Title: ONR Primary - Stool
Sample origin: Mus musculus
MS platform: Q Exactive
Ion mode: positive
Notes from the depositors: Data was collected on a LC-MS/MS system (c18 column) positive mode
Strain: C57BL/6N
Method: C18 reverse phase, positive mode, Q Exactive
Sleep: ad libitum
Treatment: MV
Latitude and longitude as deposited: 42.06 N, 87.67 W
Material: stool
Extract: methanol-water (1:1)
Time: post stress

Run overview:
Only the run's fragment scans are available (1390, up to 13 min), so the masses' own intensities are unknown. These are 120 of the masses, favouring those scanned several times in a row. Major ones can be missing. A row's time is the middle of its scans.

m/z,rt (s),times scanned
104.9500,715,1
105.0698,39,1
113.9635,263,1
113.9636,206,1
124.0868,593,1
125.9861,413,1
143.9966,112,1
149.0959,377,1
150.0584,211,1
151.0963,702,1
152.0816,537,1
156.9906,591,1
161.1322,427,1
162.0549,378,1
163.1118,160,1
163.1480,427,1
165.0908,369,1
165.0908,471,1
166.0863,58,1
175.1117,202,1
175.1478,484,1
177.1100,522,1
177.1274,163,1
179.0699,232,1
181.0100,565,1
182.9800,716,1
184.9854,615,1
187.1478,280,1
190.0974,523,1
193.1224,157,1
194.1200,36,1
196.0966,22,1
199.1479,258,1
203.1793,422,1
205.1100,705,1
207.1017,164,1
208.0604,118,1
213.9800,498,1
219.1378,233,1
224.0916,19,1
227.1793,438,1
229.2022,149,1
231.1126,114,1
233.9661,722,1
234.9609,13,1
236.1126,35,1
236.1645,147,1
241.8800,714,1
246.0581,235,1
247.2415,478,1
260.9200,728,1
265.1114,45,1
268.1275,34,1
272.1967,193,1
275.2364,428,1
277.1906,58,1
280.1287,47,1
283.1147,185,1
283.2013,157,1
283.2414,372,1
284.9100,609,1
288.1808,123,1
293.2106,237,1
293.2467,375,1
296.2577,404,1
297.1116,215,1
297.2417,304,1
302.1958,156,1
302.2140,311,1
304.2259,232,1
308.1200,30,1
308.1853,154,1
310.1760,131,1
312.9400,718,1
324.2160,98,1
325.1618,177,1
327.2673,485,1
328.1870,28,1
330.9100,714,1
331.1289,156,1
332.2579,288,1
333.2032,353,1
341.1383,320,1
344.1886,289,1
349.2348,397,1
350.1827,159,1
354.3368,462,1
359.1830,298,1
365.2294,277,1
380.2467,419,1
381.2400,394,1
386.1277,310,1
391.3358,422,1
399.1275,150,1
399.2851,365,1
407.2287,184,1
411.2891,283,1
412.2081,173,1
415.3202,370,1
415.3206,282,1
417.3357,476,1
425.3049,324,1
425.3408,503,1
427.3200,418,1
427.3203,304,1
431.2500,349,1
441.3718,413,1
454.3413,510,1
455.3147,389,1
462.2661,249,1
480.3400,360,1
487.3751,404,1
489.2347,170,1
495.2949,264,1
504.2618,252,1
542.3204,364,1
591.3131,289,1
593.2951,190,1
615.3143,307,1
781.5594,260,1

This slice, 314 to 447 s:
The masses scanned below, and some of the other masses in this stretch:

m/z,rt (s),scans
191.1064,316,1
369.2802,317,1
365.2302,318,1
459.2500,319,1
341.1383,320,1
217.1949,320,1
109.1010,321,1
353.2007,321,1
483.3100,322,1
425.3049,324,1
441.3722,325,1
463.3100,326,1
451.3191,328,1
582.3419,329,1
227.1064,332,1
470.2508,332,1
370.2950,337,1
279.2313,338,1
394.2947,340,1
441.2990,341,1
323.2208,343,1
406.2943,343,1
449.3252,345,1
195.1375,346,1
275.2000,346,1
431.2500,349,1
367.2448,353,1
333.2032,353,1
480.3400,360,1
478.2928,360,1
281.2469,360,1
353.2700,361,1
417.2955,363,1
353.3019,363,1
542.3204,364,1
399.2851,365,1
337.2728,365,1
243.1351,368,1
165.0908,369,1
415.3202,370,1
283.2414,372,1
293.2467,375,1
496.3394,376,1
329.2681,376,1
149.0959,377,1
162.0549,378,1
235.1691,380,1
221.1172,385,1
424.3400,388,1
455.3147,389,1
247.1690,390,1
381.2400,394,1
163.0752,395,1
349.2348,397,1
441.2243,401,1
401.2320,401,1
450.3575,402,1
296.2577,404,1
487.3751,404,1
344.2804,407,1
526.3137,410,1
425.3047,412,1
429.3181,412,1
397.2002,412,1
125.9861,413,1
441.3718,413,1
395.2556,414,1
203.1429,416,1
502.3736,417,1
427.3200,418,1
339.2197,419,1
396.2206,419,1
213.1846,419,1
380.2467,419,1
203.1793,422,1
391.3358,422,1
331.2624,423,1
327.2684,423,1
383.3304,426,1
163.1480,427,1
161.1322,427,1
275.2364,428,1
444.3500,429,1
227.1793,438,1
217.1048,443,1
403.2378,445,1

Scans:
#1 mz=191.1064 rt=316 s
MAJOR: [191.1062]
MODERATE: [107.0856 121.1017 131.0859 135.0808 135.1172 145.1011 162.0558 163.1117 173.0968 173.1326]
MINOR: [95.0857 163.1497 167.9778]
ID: Composition C12H15O2+; not identified further. (p = 1.00).
Peak formulas, by exact mass: 95.0857 = C7H11+ (loss of C5H4O2); 107.0856 = C8H11+ (loss of C4H4O2); 121.1017 = C9H13+ (loss of C3H2O2); 131.0859 = C10H11+ (loss of C2H4O2); 135.0808 = C9H11O+ (loss of C3H4O); 135.1172 = C10H15+ (loss of C2O2); 145.1011 = C11H13+ (loss of CH2O2); 163.1117 = C11H15O+ (loss of CO); 173.0968 = C12H13O+ (loss of H2O); 191.1062 = C12H15O2+ (precursor)

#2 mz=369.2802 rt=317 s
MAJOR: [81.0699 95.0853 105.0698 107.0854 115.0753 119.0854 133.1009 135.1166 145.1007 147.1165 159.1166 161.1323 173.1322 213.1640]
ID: Composition C25H37O2+; not identified further. (p = 1.00). Likely class: Steroids and steroid derivatives.
Peak formulas, by exact mass: 81.0699 = C6H9+; 95.0853 = C7H11+; 105.0698 = C8H9+; 107.0854 = C8H11+; 115.0753 = C6H11O2+; 119.0854 = C9H11+; 133.1009 = C10H13+; 135.1166 = C10H15+; 145.1007 = C11H13+; 147.1165 = C11H15+; 159.1166 = C12H15+; 161.1323 = C12H17+; 173.1322 = C13H17+; 213.1640 = C16H21+

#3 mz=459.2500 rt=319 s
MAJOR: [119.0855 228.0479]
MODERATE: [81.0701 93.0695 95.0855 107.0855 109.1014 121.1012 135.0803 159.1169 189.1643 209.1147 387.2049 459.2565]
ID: Tentative composition C23H40O7P+. Another ion of the same compound would help confirm this. (p = 0.56).
Peak formulas, by exact mass: 81.0701 = C6H9+; 93.0695 = C7H9+; 95.0855 = C7H11+; 107.0855 = C8H11+; 109.1014 = C8H13+; 119.0855 = C9H11+; 121.1012 = C9H13+; 135.0803 = C9H11O+; 159.1169 = C12H15+; 189.1643 = C14H21+

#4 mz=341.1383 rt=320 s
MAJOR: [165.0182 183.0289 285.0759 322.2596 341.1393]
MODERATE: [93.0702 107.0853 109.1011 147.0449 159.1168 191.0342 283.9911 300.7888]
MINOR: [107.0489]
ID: Level 3: C20H20O5 | [M+H]+ | 8-Prenylnaringenin or isomer | CC(C)=CCc1c(O)cc(O)c2c1OC(c1ccc(O)cc1)CC2=O. Compound class: Phenylpropanoids and polyketides > Flavonoids.
Peak formulas, by exact mass: 107.0489 = C7H7O+; 147.0449 = C9H7O2+; 165.0182 = C8H5O4+; 183.0289 = C8H7O5+; 191.0342 = C10H7O4+; 285.0759 = C16H13O5+ (loss of C4H8); 341.1393 = C20H21O5+ (precursor)

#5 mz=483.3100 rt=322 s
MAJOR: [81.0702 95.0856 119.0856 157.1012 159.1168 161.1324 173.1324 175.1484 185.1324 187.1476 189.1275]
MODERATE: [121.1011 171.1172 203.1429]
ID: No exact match. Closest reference: Arjungenin, CC1(C)CCC2(C(=O)O)CCC3(C)C(=CCC4C5(C)CC(O)C(O)C(C)(CO)C5CCC43C)C2C1O ([M+H-H2O]+ 487.3418), shifted by -4.0313 (-H4). That gives C30H43O5+. The formula is firmer than the structure.
Peak formulas, by exact mass: 95.0856 = C7H11+; 119.0856 = C9H11+; 121.1011 = C9H13+; 157.1012 = C12H13+; 159.1168 = C12H15+; 161.1324 = C12H17+; 171.1172 = C13H15+; 173.1324 = C13H17+; 175.1484 = C13H19+; 185.1324 = C14H17+; 187.1476 = C14H19+; 189.1275 = C13H17O+

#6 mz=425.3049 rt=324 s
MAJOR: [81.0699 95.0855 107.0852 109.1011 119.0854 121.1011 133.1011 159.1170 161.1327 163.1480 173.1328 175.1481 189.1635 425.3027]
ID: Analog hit: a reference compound | CC(=CCCC(C)C1CCC2(C)C3=CCC4C(C)(C)C(=O)CCC4(C)C3CCC12C)C(=O)O | [M+H]+ | delta -30.0470 | -C2H6. Ion C28H41O3+, neutral C28H40O3. The link is tentative.
Peak formulas, by exact mass: 81.0699 = C6H9+; 95.0855 = C7H11+; 107.0852 = C8H11+; 109.1011 = C8H13+; 119.0854 = C9H11+; 121.1011 = C9H13+; 133.1011 = C10H13+; 159.1170 = C12H15+; 161.1327 = C12H17+; 163.1480 = C12H19+; 173.1328 = C13H17+; 175.1481 = C13H19+; 189.1635 = C14H21+; 425.3027 = C28H41O3+ (precursor)

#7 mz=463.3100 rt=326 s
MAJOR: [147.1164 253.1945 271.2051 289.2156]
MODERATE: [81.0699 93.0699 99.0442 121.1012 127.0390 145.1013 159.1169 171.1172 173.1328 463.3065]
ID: Fragments with one fitting formula: 173.1328 C13H17+, 171.1172 C13H15+, 159.1169 C12H15+, 147.1164 C11H15+, 145.1013 C11H13+, 127.0390 C6H7O3+, 121.1012 C9H13+, 99.0442 C5H7O2+, 93.0699 C7H9+, 81.0699 C6H9+.

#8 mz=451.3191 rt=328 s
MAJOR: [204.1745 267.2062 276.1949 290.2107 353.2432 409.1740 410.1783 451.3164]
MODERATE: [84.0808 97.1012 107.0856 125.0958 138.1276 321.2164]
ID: Ion C25H43N2O5+, likely [M+H]+ of C25H42N2O5; structure open. (p = 0.73).
Peak formulas, by exact mass: 84.0808 = C5H10N+; 97.1012 = C7H13+; 107.0856 = C8H11+; 125.0958 = C8H13O+; 138.1276 = C9H16N+; 204.1745 = C14H22N+; 267.2062 = C15H27N2O2+; 276.1949 = C17H26NO2+; 290.2107 = C18H28NO2+; 321.2164 = C18H29N2O3+; 353.2432 = C19H33N2O4+ (loss of C6H10O); 451.3164 = C25H43N2O5+ (precursor)

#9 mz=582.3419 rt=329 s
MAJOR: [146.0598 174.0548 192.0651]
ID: Ion C34H48NO7+, likely [M+H]+ of C34H47NO7; structure open. (p = 0.95). Likely class: Steroids and steroid derivatives.
Ranked candidates for C34H47NO7 [M+H]+: CC(CCC(=O)O)C1CCC2C3C(O)CC4CC(OC(=O)CC5C(=O)Nc6ccccc65)CCC4(C)C3CC(O)C12C (in silico), p=0.17; none of these, p=0.83
Peak formulas, by exact mass: 146.0598 = C9H8NO+; 174.0548 = C10H8NO2+; 192.0651 = C10H10NO3+

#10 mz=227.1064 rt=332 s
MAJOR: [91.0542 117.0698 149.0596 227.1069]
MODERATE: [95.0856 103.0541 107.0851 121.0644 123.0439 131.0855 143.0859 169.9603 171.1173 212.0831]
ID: Composition C15H15O2+; not identified further. (p = 1.00).
Peak formulas, by exact mass: 91.0542 = C7H7+; 95.0856 = C7H11+; 103.0541 = C8H7+; 107.0851 = C8H11+; 117.0698 = C9H9+; 121.0644 = C8H9O+; 123.0439 = C7H7O2+; 131.0855 = C10H11+ (loss of C5H4O2); 143.0859 = C11H11+ (loss of C4H4O2); 149.0596 = C9H9O2+ (loss of C6H6); 171.1173 = C13H15+ (loss of C2O2); 212.0831 = C14H12O2+•; 227.1069 = C15H15O2+ (precursor)

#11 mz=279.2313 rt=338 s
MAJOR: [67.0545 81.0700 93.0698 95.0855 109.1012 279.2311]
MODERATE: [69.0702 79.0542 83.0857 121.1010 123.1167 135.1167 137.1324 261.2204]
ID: Composition C18H31O2+; not identified further. (p = 1.00). Likely class: Fatty Acyls.
Peak formulas, by exact mass: 67.0545 = C5H7+; 69.0702 = C5H9+; 79.0542 = C6H7+; 81.0700 = C6H9+; 83.0857 = C6H11+; 93.0698 = C7H9+; 95.0855 = C7H11+; 109.1012 = C8H13+; 121.1010 = C9H13+; 123.1167 = C9H15+; 135.1167 = C10H15+; 137.1324 = C10H17+; 261.2204 = C18H29O+ (loss of H2O); 279.2311 = C18H31O2+ (precursor)

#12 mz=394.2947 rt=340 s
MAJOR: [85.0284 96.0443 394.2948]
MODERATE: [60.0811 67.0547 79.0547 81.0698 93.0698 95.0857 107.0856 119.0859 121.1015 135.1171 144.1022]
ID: Composition C23H40NO4+; not identified further. (p = 1.00). Likely class: Fatty Acyls.
Peak formulas, by exact mass: 60.0811 = C3H10N+; 67.0547 = C5H7+; 79.0547 = C6H7+; 81.0698 = C6H9+; 85.0284 = C4H5O2+; 93.0698 = C7H9+; 95.0857 = C7H11+; 96.0443 = C5H6NO+; 107.0856 = C8H11+; 119.0859 = C9H11+; 121.1015 = C9H13+; 135.1171 = C10H15+; 144.1022 = C7H14NO2+; 394.2948 = C23H40NO4+ (precursor)

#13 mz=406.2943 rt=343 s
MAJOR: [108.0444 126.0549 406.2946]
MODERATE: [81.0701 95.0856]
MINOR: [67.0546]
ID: Ion C24H40NO4+, likely [M+H]+ of C24H39NO4; structure open. (p = 0.87).
Peak formulas, by exact mass: 67.0546 = C5H7+; 81.0701 = C6H9+; 95.0856 = C7H11+; 108.0444 = C6H6NO+; 126.0549 = C6H8NO2+; 406.2946 = C24H40NO4+ (precursor)

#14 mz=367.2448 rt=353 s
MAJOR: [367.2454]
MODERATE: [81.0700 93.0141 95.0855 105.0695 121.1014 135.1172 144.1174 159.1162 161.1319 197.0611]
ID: Likely bempedoic acid, CC(C)(CCCCCC(O)CCCCCC(C)(C)C(=O)O)C(=O)O or a close isomer (C19H36O5, [M+Na]+). (p = 0.87). Likely class: Fatty Acyls. This scan alone may not settle the call.
Peak formulas, by exact mass: 81.0700 = C6H9+; 95.0855 = C7H11+; 105.0695 = C8H9+; 121.1014 = C9H13+; 135.1172 = C10H15+; 159.1162 = C12H15+; 161.1319 = C12H17+; 367.2454 = C19H36NaO5+ (precursor)

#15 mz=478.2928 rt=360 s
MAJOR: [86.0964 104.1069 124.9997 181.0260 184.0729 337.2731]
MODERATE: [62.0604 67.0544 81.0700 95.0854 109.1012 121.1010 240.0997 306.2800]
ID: Composition C23H45NO7P+; not identified further. (p = 1.00). Likely class: Glycerophospholipids.
Peak formulas, by exact mass: 62.0604 = C2H8NO+; 67.0544 = C5H7+; 81.0700 = C6H9+; 86.0964 = C5H12N+; 95.0854 = C7H11+; 104.1069 = C5H14NO+; 109.1012 = C8H13+; 121.1010 = C9H13+; 124.9997 = C2H6O4P+; 181.0260 = C5H10O5P+; 184.0729 = C5H15NO4P+; 240.0997 = C8H19NO5P+; 306.2800 = C20H36NO+; 337.2731 = C21H37O3+

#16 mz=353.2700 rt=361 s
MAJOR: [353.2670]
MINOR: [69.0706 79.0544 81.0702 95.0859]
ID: A weak lead: MG 18:3, C21H36O4, [M+H]+. This scan alone may not settle the call. (p = 0.63).
Peak formulas, by exact mass: 69.0706 = C5H9+; 79.0544 = C6H7+; 81.0702 = C6H9+; 95.0859 = C7H11+; 353.2670 = C21H37O4+ (precursor)

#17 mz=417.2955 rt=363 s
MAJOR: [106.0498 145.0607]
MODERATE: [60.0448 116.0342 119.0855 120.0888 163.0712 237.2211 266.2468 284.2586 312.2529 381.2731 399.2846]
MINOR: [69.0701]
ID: Ion C21H41N2O6+, likely [M+H]+ of C21H40N2O6; structure open. (p = 0.98). Likely class: Carboxylic acids and derivatives.
Ranked candidates for C21H40N2O6 [M+H]+: CCCCCCCCCCCCCC(O)CC(=O)NCC(=O)NC(CO)C(=O)O (in silico), p=0.15; CC(C)CCCCCCCCCCC(O)CC(=O)NCC(=O)NC(CO)C(=O)O (in silico), p=0.06; none of these, p=0.79
Peak formulas, by exact mass: 60.0448 = C2H6NO+; 69.0701 = C5H9+; 106.0498 = C3H8NO3+; 116.0342 = C4H6NO3+; 119.0855 = C9H11+; 145.0607 = C5H9N2O3+; 163.0712 = C5H11N2O4+; 237.2211 = C16H29O+; 266.2468 = C17H32NO+; 284.2586 = C17H34NO2+; 312.2529 = C18H34NO3+; 381.2731 = C21H37N2O4+ (loss of 2 H2O); 399.2846 = C21H39N2O5+ (loss of H2O)

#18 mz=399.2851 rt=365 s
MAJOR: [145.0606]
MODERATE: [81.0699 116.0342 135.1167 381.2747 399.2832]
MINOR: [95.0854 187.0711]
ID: Appears at about the same time as scan 17, and the two masses fit one molecule, C21H40N2O6, as [M+H]+ there and [M+H-H2O]+ here. That would make the ion C21H39N2O5+.
Peak formulas, by exact mass: 81.0699 = C6H9+; 95.0854 = C7H11+; 116.0342 = C4H6NO3+; 135.1167 = C10H15+; 145.0606 = C5H9N2O3+; 187.0711 = C7H11N2O4+; 381.2747 = C21H37N2O4+ (loss of H2O); 399.2832 = C21H39N2O5+ (precursor)

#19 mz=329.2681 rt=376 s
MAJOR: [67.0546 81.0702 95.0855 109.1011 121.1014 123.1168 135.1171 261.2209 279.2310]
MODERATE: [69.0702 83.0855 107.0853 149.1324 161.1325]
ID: Ion C19H37O4+, likely [M+H]+ of C19H36O4; structure open. (p = 0.85).
Peak formulas, by exact mass: 67.0546 = C5H7+; 69.0702 = C5H9+; 81.0702 = C6H9+; 83.0855 = C6H11+; 95.0855 = C7H11+; 107.0853 = C8H11+; 109.1011 = C8H13+; 121.1014 = C9H13+; 123.1168 = C9H15+; 135.1171 = C10H15+; 149.1324 = C11H17+; 161.1325 = C12H17+; 261.2209 = C18H29O+; 279.2310 = C18H31O2+

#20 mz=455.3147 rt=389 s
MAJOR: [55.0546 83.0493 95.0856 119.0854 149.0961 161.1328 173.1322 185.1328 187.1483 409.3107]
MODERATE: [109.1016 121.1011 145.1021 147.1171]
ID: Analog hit: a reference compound | CC1(C(=O)O)CCC2(C)CCC3(C)C(=C2C1)CC(=O)C1C2(C)CCC(=O)C(C)(C)C2CCC13C | [M+H]+ | delta -14.0157 | -CH2. So [M+H]+ of C29H42O4. The formula is firmer than the structure.
Peak formulas, by exact mass: 55.0546 = C4H7+; 83.0493 = C5H7O+; 95.0856 = C7H11+; 109.1016 = C8H13+; 119.0854 = C9H11+; 121.1011 = C9H13+; 147.1171 = C11H15+; 149.0961 = C10H13O+; 161.1328 = C12H17+; 173.1322 = C13H17+; 185.1328 = C14H17+; 187.1483 = C14H19+; 409.3107 = C28H41O2+ (loss of CH2O2)

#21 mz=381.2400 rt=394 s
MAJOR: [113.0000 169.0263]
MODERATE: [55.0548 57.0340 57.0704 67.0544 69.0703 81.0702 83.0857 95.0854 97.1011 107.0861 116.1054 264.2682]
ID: Composition C23H34NaO3+; not identified further. (p = 0.94). Likely class: Steroids and steroid derivatives. Another ion of the same compound would help confirm this.
Peak formulas, by exact mass: 55.0548 = C4H7+; 57.0340 = C3H5O+; 57.0704 = C4H9+; 67.0544 = C5H7+; 69.0703 = C5H9+; 81.0702 = C6H9+; 83.0857 = C6H11+; 95.0854 = C7H11+; 97.1011 = C7H13+; 107.0861 = C8H11+; 169.0263 = C9H6NaO2+

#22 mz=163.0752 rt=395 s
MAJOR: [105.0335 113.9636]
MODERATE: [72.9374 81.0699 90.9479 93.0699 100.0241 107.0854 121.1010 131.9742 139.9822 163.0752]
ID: Composition C10H11O2+; not identified further. (p = 0.92).
Peak formulas, by exact mass: 81.0699 = C6H9+ (loss of C4H2O2); 93.0699 = C7H9+ (loss of C3H2O2); 105.0335 = C7H5O+ (loss of C3H6O); 107.0854 = C8H11+ (loss of C2O2); 163.0752 = C10H11O2+ (precursor)

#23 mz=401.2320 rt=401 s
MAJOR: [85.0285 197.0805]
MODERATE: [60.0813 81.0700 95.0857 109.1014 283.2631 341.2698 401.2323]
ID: Composition C24H33O5+; not identified further. Another ion of the same compound would help confirm this. (p = 0.92).
Peak formulas, by exact mass: 81.0700 = C6H9+; 85.0285 = C4H5O2+; 95.0857 = C7H11+; 109.1014 = C8H13+; 197.0805 = C10H13O4+; 401.2323 = C24H33O5+ (precursor)

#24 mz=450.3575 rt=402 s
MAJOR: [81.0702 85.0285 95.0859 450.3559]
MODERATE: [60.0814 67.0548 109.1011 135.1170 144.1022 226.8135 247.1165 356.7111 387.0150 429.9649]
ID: Composition C27H48NO4+; not identified further. (p = 1.00). Likely class: Fatty Acyls.
Peak formulas, by exact mass: 60.0814 = C3H10N+; 67.0548 = C5H7+; 81.0702 = C6H9+; 85.0285 = C4H5O2+; 95.0859 = C7H11+; 109.1011 = C8H13+; 135.1170 = C10H15+; 144.1022 = C7H14NO2+; 450.3559 = C27H48NO4+ (precursor)

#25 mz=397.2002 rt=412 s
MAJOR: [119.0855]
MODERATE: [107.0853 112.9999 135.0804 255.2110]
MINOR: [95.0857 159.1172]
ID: Composition C24H29O5+; not identified further. (p = 0.96).
Ranked candidates for C24H30O6 [M+H-H2O]+: Dimethyldibenzylidene sorbitol, Cc1ccc(C2OC3COC(c4ccc(C)c(C)c4)OC3C(C(O)CO)O2)cc1C, p=0.21; Cc1ccc(C)c(C2OC3COC(c4cc(C)ccc4C)OC3C(C(O)CO)O2)c1, p=0.07; none of these, p=0.72
Peak formulas, by exact mass: 95.0857 = C7H11+; 107.0853 = C8H11+; 119.0855 = C9H11+; 135.0804 = C9H11O+; 159.1172 = C12H15+

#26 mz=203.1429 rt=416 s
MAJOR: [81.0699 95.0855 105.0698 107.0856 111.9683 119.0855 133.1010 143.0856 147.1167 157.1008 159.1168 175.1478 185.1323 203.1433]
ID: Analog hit: 3-(2-methylpropyl)-3a,4,5,6-tetrahydro-2-benzofuran-1(3h)-one | CC(C)CC1OC(=O)C2=CCCCC21 | [M+H-H2O]+ | delta +26.0157 | +C2H2. Ion formula C14H19O+. Probably C2H2 more (two carbons and a double bond); the site is not known. The scaffold is a hypothesis.
Peak formulas, by exact mass: 81.0699 = C6H9+; 95.0855 = C7H11+; 105.0698 = C8H9+ (loss of C6H10O); 107.0856 = C8H11+ (loss of C6H8O); 119.0855 = C9H11+ (loss of C5H8O); 133.1010 = C10H13+ (loss of C4H6O); 143.0856 = C11H11+ (loss of C3H8O); 147.1167 = C11H15+ (loss of C3H4O); 157.1008 = C12H13+ (loss of C2H6O); 159.1168 = C12H15+ (loss of C2H4O); 175.1478 = C13H19+ (loss of CO); 185.1323 = C14H17+ (loss of H2O); 203.1433 = C14H19O+ (precursor)

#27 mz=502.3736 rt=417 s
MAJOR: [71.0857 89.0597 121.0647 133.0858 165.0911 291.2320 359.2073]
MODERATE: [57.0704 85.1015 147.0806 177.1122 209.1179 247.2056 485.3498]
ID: Composition C27H52NO7+; not identified further. (p = 1.00). Likely class: Benzene and substituted derivatives.
Peak formulas, by exact mass: 57.0704 = C4H9+; 71.0857 = C5H11+; 85.1015 = C6H13+; 121.0647 = C8H9O+; 147.0806 = C10H11O+; 165.0911 = C10H13O2+; 209.1179 = C12H17O3+; 247.2056 = C17H27O+; 359.2073 = C18H31O7+

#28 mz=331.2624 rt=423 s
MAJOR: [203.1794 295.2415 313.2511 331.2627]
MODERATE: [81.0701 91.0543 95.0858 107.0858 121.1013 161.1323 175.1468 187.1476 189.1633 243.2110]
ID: Composition C22H35O2+; not identified further. (p = 0.99).
Peak formulas, by exact mass: 81.0701 = C6H9+; 91.0543 = C7H7+; 95.0858 = C7H11+; 107.0858 = C8H11+; 121.1013 = C9H13+; 161.1323 = C12H17+; 187.1476 = C14H19+; 189.1633 = C14H21+; 203.1794 = C15H23+; 243.2110 = C18H27+ (loss of C4H8O2); 295.2415 = C22H31+ (loss of 2 H2O); 313.2511 = C22H33O+ (loss of H2O); 331.2627 = C22H35O2+ (precursor)

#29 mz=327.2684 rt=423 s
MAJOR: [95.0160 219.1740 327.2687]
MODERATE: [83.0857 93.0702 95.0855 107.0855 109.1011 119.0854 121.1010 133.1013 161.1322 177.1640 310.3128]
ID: Fragments with one fitting formula: 161.1322 C12H17+, 133.1013 C10H13+, 121.1010 C9H13+, 119.0854 C9H11+, 109.1011 C8H13+, 107.0855 C8H11+, 95.0855 C7H11+, 93.0702 C7H9+, 83.0857 C6H11+.

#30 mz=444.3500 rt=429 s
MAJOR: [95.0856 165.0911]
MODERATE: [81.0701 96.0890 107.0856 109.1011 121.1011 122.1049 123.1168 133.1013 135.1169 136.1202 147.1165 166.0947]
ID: Tentative formulas, best first: C25H50NO3S+, score 0.56. Top candidate: [M+H]+ of C25H49NO3S. Assuming C25H50NO3S+: fragment formulas: 165.0911 C10H13O2+, 147.1165 C11H15+, 135.1169 C10H15+, 133.1013 C10H13+, 123.1168 C9H15+, 121.1011 C9H13+, 109.1011 C8H13+, 107.0856 C8H11+, 95.0856 C7H11+, 81.0701 C6H9+.

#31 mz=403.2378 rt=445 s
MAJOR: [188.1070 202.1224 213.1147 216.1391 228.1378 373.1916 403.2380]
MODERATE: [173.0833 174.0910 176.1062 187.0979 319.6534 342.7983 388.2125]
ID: Tentative composition C26H31N2O2+. (p = 0.88).
Peak formulas, by exact mass: 174.0910 = C11H12NO+; 176.1062 = C11H14NO+; 188.1070 = C12H14NO+; 202.1224 = C13H16NO+; 213.1147 = C14H15NO+•; 216.1391 = C14H18NO+; 228.1378 = C15H18NO+; 373.1916 = C24H25N2O2+ (loss of C2H6); 403.2380 = C26H31N2O2+ (precursor)

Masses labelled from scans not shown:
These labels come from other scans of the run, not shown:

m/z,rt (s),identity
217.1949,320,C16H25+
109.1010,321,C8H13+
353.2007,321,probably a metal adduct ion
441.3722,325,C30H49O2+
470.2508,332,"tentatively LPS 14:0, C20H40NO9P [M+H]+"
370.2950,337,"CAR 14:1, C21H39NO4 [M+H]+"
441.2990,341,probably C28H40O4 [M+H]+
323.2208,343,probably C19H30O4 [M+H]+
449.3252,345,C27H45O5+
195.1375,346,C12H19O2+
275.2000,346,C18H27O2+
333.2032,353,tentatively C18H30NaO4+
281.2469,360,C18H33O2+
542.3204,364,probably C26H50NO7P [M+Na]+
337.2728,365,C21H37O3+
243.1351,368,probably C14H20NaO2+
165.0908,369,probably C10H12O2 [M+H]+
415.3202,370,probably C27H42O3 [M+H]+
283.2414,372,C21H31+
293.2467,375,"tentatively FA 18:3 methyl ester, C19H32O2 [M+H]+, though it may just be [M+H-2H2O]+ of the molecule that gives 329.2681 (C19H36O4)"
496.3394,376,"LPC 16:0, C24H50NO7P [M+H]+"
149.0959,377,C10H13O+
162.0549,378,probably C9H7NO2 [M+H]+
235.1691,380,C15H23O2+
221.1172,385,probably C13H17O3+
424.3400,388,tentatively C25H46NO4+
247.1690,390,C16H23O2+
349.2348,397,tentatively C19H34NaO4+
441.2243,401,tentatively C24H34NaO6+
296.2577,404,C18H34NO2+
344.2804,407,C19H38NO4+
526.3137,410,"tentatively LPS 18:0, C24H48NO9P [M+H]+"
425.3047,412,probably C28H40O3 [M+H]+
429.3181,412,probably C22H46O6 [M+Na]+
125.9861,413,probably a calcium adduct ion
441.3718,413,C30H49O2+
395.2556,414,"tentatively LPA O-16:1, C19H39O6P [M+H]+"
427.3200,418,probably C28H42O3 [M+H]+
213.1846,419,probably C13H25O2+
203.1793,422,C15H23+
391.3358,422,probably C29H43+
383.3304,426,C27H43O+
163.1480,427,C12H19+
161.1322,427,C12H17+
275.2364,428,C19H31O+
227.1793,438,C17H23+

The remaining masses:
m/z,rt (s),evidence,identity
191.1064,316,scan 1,C12H15O2+
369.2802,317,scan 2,C25H37O2+
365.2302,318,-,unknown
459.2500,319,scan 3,tentatively C23H40O7P+
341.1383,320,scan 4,"tentatively 8-Prenylnaringenin or an isomer, C20H20O5 [M+H]+"
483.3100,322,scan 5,C30H43O5+
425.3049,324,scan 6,probably C28H40O3 [M+H]+
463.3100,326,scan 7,unknown
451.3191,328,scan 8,probably C25H42N2O5 [M+H]+
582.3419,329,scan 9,probably C34H47NO7 [M+H]+
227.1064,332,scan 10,C15H15O2+
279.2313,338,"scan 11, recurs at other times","C18H31O2+ (perhaps background, or a peak's tail)"
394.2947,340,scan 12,C23H40NO4+
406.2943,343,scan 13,probably C24H39NO4 [M+H]+
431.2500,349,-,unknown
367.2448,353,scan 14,"likely bempedoic acid or an isomer, C19H36O5 [M+Na]+"
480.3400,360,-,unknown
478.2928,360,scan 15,C23H45NO7P+
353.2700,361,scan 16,"tentatively MG 18:3, C21H36O4 [M+H]+"
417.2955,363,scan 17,probably C21H40N2O6 [M+H]+
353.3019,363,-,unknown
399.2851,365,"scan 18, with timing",probably [M+H-H2O]+ of the molecule that gives 417.2955 (C21H40N2O6)
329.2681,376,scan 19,probably C19H36O4 [M+H]+
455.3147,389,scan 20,probably C29H42O4 [M+H]+
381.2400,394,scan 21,probably C23H34NaO3+
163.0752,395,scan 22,C10H11O2+
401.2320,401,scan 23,probably C24H33O5+
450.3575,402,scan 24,C27H48NO4+
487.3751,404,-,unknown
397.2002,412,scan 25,C24H29O5+
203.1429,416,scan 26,C14H19O+
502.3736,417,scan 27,"C27H52NO7+, in a PEG-type series, so probably a contaminant"
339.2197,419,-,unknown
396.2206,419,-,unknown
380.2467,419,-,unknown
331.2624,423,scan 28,C22H35O2+
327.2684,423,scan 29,unknown
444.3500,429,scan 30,unknown
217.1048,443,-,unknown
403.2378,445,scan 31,tentatively C26H31N2O2+

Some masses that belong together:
- At 363 s, 2 masses probably come from one molecule, C21H40N2O6: 417.2955 [M+H]+ and 399.2851 [M+H-H2O]+.